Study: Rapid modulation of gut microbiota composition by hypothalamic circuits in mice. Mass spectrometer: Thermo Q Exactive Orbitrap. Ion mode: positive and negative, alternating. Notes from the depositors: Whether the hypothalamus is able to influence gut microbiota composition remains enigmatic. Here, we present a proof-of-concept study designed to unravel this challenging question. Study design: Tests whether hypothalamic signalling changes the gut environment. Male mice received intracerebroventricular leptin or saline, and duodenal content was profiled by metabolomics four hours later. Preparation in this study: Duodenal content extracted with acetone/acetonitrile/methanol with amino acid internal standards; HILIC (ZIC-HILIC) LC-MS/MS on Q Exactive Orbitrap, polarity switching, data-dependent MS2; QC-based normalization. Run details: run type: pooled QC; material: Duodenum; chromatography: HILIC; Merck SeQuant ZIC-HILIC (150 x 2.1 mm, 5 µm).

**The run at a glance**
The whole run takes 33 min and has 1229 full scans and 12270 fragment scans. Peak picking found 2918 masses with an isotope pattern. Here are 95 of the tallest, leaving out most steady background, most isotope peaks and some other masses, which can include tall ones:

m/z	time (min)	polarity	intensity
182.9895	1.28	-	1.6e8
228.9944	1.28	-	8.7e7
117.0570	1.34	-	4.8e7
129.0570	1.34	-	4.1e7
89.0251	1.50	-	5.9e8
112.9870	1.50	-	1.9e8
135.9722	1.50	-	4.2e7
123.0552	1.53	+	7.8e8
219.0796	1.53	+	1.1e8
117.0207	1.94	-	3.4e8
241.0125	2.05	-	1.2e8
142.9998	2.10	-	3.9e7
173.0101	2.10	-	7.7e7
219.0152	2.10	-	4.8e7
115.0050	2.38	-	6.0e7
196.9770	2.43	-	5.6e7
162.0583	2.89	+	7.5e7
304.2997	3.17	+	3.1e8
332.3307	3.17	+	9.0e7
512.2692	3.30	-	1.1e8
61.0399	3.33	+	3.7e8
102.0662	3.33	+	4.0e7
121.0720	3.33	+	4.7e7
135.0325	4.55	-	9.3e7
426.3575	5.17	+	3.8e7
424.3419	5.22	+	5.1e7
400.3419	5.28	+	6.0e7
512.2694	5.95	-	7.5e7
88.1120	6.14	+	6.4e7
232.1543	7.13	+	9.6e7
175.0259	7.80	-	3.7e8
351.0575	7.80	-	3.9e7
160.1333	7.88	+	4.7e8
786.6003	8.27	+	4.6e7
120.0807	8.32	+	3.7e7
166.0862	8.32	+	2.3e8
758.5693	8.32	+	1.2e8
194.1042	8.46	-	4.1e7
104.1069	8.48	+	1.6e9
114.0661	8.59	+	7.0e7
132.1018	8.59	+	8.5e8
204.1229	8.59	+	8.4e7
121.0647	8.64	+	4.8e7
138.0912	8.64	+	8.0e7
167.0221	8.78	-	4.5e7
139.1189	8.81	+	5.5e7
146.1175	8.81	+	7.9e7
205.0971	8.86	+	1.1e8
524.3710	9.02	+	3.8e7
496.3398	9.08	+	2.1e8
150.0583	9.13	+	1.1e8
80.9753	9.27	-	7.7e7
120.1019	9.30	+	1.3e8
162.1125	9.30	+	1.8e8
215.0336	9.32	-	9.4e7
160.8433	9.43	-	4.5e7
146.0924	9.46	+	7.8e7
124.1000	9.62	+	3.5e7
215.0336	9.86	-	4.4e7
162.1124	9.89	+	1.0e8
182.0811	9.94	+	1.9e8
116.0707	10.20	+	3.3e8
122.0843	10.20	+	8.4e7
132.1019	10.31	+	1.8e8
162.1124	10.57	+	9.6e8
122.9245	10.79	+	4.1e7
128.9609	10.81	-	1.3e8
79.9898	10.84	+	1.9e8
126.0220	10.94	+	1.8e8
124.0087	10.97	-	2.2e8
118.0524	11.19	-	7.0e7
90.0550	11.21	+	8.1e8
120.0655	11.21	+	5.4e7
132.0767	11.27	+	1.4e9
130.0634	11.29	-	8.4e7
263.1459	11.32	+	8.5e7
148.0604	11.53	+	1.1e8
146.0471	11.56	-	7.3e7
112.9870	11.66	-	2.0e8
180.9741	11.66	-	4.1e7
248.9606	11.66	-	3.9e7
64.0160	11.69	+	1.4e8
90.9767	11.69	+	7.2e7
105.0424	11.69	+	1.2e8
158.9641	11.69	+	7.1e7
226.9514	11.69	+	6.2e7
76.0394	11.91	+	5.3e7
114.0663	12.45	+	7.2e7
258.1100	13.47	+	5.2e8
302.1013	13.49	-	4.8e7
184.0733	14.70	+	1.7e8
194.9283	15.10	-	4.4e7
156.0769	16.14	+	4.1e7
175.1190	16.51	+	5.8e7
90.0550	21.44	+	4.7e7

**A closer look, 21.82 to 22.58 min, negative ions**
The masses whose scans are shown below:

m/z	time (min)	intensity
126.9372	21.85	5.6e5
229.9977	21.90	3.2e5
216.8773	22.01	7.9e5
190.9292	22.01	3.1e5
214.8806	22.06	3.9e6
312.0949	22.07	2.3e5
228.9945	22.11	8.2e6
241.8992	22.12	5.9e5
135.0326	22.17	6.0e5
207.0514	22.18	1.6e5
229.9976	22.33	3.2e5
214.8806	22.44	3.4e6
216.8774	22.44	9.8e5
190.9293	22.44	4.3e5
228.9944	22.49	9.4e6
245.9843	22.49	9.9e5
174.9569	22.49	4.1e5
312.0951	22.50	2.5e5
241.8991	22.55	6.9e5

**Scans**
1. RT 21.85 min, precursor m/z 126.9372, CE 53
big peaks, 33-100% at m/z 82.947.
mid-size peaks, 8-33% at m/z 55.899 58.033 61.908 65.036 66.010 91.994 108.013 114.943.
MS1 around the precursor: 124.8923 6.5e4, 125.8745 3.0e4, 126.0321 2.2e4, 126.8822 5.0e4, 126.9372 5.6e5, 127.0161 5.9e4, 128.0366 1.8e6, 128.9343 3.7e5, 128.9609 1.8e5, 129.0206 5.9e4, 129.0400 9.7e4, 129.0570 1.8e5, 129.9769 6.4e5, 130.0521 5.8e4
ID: Reads as inorganic or metal-containing ion. A better scan would help confirm this.

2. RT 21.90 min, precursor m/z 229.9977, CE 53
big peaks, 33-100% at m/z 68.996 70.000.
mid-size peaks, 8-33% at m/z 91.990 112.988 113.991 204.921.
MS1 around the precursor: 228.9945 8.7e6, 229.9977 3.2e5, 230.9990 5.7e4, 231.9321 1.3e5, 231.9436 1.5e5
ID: Tentative composition C4H3F6O4-. What was isolated is the M+1 isotope of that ion.

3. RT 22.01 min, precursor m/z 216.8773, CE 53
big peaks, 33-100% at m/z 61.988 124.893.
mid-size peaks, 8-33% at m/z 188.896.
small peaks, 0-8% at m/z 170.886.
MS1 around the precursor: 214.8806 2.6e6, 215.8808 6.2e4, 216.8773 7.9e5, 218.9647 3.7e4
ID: Reads as inorganic or metal-containing ion.

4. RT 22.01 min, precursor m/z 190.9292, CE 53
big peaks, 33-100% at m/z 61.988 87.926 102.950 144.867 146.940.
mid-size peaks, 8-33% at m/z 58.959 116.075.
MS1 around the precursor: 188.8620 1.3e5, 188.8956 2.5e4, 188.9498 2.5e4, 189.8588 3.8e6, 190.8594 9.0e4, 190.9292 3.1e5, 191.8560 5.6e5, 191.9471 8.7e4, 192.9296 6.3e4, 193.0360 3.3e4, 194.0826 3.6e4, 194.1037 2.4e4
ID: Reads as inorganic or metal-containing ion.

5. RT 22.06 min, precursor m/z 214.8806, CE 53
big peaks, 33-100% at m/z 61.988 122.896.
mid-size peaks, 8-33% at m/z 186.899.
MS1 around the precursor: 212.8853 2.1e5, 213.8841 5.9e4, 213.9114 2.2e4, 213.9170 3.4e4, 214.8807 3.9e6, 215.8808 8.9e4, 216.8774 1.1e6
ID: Reads as inorganic or metal-containing ion.

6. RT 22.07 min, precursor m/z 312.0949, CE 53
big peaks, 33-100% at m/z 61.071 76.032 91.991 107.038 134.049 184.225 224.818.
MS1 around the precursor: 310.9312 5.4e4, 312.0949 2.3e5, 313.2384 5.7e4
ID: Tentatively Adenosine, Nc1ncnc2c1ncn2C1OC(CO)C(O)C1O or a related isomer (C10H13N5O4, [M+HCOO]-). Class: Purine nucleosides. A better scan would help confirm this.
Possible structures for C10H13N5O4 [M+HCOO]- (probability):
  42% Adenosine, Nc1ncnc2c1ncn2C1OC(CO)C(O)C1O
  4% 4-(6-aminopurin-9-yl)-2-(hydroxymethyl)oxolane-3,4-diol, Nc1ncnc2c1ncn2C1(O)COC(CO)C1O
  4% 2-(6-aminopurin-7-yl)-5-(hydroxymethyl)oxolane-3,4-diol, Nc1ncnc2ncn(C3OC(CO)C(O)C3O)c12
  3% 2-(hydroxymethyl)-5-(2-imino-1H-purin-9-yl)oxolane-3,4-diol, N=c1nc2c(c[nH]1)ncn2C1OC(CO)C(O)C1O
  3% 2-(6-aminopurin-9-yl)oxane-3,4,5-triol, Nc1ncnc2c1ncn2C1OCC(O)C(O)C1O
  44% something else
Annotated peaks:
  76.032 C6H4-•
  107.038 C6H5NO-•
  134.049 C7H6N2O-•

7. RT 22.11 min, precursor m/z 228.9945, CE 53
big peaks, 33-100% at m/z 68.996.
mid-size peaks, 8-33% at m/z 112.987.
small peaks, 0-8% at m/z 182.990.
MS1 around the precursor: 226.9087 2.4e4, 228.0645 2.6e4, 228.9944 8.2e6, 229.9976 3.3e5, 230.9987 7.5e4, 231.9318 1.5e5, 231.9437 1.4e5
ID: Tentative composition C4H3F6O4-.
Annotated peaks:
  68.996 CF3- loss of C3H3F3O4
  182.990 C3HF6O2- loss of CH2O2

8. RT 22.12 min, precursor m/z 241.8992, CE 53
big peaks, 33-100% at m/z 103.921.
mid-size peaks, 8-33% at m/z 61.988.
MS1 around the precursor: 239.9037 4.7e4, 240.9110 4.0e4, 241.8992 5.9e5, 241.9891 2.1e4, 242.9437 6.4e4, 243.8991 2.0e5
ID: Reads as inorganic or metal-containing ion.

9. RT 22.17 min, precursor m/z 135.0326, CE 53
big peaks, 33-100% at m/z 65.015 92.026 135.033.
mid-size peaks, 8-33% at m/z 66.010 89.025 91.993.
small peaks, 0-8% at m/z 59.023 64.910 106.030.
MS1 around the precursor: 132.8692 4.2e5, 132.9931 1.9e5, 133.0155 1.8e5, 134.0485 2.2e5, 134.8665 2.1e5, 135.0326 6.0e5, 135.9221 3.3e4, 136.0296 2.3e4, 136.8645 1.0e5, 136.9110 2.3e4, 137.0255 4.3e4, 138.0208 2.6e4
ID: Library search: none. Formula: undetermined. Mass differences fit HNCO to 92.026. Fragments with one fitting formula: 106.030 C6H4NO-.

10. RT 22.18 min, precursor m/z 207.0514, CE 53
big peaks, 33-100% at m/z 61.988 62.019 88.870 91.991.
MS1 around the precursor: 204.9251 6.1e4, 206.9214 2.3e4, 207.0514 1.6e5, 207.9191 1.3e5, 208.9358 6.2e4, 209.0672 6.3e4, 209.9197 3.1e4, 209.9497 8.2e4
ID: Tentative composition C7H11O7-. A better scan would help confirm this. Some main peaks are unassigned, so the spectrum may be mixed.

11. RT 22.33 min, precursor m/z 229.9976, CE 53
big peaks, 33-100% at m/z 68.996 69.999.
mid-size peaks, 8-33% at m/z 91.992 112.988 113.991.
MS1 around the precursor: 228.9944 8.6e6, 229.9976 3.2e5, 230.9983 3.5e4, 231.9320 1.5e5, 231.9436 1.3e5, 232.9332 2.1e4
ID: Tentative composition C4H3F6O4-. What was isolated is the M+1 isotope of that ion.

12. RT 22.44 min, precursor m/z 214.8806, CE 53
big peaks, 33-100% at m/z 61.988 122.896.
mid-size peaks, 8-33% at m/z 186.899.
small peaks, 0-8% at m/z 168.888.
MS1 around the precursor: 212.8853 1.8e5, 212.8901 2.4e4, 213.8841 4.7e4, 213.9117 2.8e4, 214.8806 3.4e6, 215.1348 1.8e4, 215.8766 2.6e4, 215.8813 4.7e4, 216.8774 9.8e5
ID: Reads as inorganic or metal-containing ion.

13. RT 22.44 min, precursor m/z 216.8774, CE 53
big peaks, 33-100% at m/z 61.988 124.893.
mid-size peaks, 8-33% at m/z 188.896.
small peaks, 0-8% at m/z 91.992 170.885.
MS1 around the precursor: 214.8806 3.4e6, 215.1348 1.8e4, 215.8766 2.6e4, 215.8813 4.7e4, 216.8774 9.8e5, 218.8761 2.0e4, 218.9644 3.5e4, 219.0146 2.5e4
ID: Reads as inorganic or metal-containing ion.

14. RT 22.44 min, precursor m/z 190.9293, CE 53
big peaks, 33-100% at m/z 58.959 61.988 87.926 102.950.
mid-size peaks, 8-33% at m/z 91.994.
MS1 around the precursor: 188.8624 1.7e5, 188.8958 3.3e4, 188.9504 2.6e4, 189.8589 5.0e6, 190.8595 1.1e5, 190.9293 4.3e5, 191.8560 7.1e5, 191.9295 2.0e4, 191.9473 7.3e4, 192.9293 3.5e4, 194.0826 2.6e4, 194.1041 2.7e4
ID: Reads as inorganic or metal-containing ion.

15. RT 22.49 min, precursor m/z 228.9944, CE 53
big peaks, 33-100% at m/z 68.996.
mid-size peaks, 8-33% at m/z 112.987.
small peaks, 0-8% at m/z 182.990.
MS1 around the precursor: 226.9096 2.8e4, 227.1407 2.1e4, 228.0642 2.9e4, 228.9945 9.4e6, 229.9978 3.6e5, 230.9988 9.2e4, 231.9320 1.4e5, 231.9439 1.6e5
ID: Tentative composition C4H3F6O4-.
Annotated peaks:
  68.996 CF3- loss of C3H3F3O4
  182.990 C3HF6O2- loss of CH2O2

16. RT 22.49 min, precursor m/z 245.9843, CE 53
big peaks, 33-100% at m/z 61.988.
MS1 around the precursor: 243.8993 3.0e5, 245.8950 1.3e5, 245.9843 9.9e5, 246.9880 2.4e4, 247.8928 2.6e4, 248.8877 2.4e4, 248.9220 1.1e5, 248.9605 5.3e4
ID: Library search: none. Tentative formulas, best first: C4H9NO7PS- 0.16.

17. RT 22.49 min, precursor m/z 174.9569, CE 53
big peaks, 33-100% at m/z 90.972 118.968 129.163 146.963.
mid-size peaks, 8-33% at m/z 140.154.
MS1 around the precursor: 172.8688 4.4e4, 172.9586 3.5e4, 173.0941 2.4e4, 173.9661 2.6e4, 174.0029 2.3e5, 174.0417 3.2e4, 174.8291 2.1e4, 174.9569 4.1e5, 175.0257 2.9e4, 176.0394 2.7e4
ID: Reads as inorganic or metal-containing ion. A better scan would help confirm this.

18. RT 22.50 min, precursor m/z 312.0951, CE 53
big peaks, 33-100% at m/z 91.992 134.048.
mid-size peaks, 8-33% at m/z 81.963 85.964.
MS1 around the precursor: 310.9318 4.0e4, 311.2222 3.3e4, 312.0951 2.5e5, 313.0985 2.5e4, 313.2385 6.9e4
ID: Tentatively Adenosine, Nc1ncnc2c1ncn2C1OC(CO)C(O)C1O or a related isomer (C10H13N5O4, [M+HCOO]-).

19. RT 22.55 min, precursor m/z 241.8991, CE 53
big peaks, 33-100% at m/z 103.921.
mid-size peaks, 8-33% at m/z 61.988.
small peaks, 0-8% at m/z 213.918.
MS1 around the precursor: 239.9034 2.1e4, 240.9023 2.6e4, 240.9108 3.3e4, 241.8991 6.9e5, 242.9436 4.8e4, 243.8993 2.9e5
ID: Reads as inorganic or metal-containing ion.

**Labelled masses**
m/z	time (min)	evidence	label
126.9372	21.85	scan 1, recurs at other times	probably an inorganic or metal-containing ion (perhaps background, or a peak's tail)
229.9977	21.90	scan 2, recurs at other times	perhaps an isotope peak of C4H3F6O4- (perhaps background, or a peak's tail)
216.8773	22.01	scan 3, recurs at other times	probably an inorganic or metal-containing ion (perhaps background, or a peak's tail)
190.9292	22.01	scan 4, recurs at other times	probably an inorganic or metal-containing ion (perhaps background, or a peak's tail)
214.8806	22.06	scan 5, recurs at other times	probably an inorganic or metal-containing ion (perhaps background, or a peak's tail)
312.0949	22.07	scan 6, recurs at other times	tentatively Adenosine or an isomer, C10H13N5O4 [M+HCOO]- (perhaps background, or a peak's tail)
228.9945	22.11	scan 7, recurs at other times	tentatively C4H3F6O4- (perhaps background, or a peak's tail)
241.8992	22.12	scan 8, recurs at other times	probably an inorganic or metal-containing ion (perhaps background, or a peak's tail)
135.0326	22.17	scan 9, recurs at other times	unlabelled (perhaps background, or a peak's tail)
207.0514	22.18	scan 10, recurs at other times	tentatively C7H11O7- (the spectrum may be mixed) (perhaps background, or a peak's tail)
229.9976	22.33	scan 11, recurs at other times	perhaps an isotope peak of C4H3F6O4- (perhaps background, or a peak's tail)
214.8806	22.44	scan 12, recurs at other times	probably an inorganic or metal-containing ion (perhaps background, or a peak's tail)
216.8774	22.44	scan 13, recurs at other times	probably an inorganic or metal-containing ion (perhaps background, or a peak's tail)
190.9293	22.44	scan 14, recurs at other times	probably an inorganic or metal-containing ion (perhaps background, or a peak's tail)
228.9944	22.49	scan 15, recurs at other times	tentatively C4H3F6O4- (perhaps background, or a peak's tail)
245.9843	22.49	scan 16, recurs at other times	unlabelled (perhaps background, or a peak's tail)
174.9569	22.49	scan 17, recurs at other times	probably an inorganic or metal-containing ion (perhaps background, or a peak's tail)
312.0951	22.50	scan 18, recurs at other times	tentatively Adenosine or an isomer, C10H13N5O4 [M+HCOO]- (perhaps background, or a peak's tail)
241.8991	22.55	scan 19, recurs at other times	probably an inorganic or metal-containing ion (perhaps background, or a peak's tail)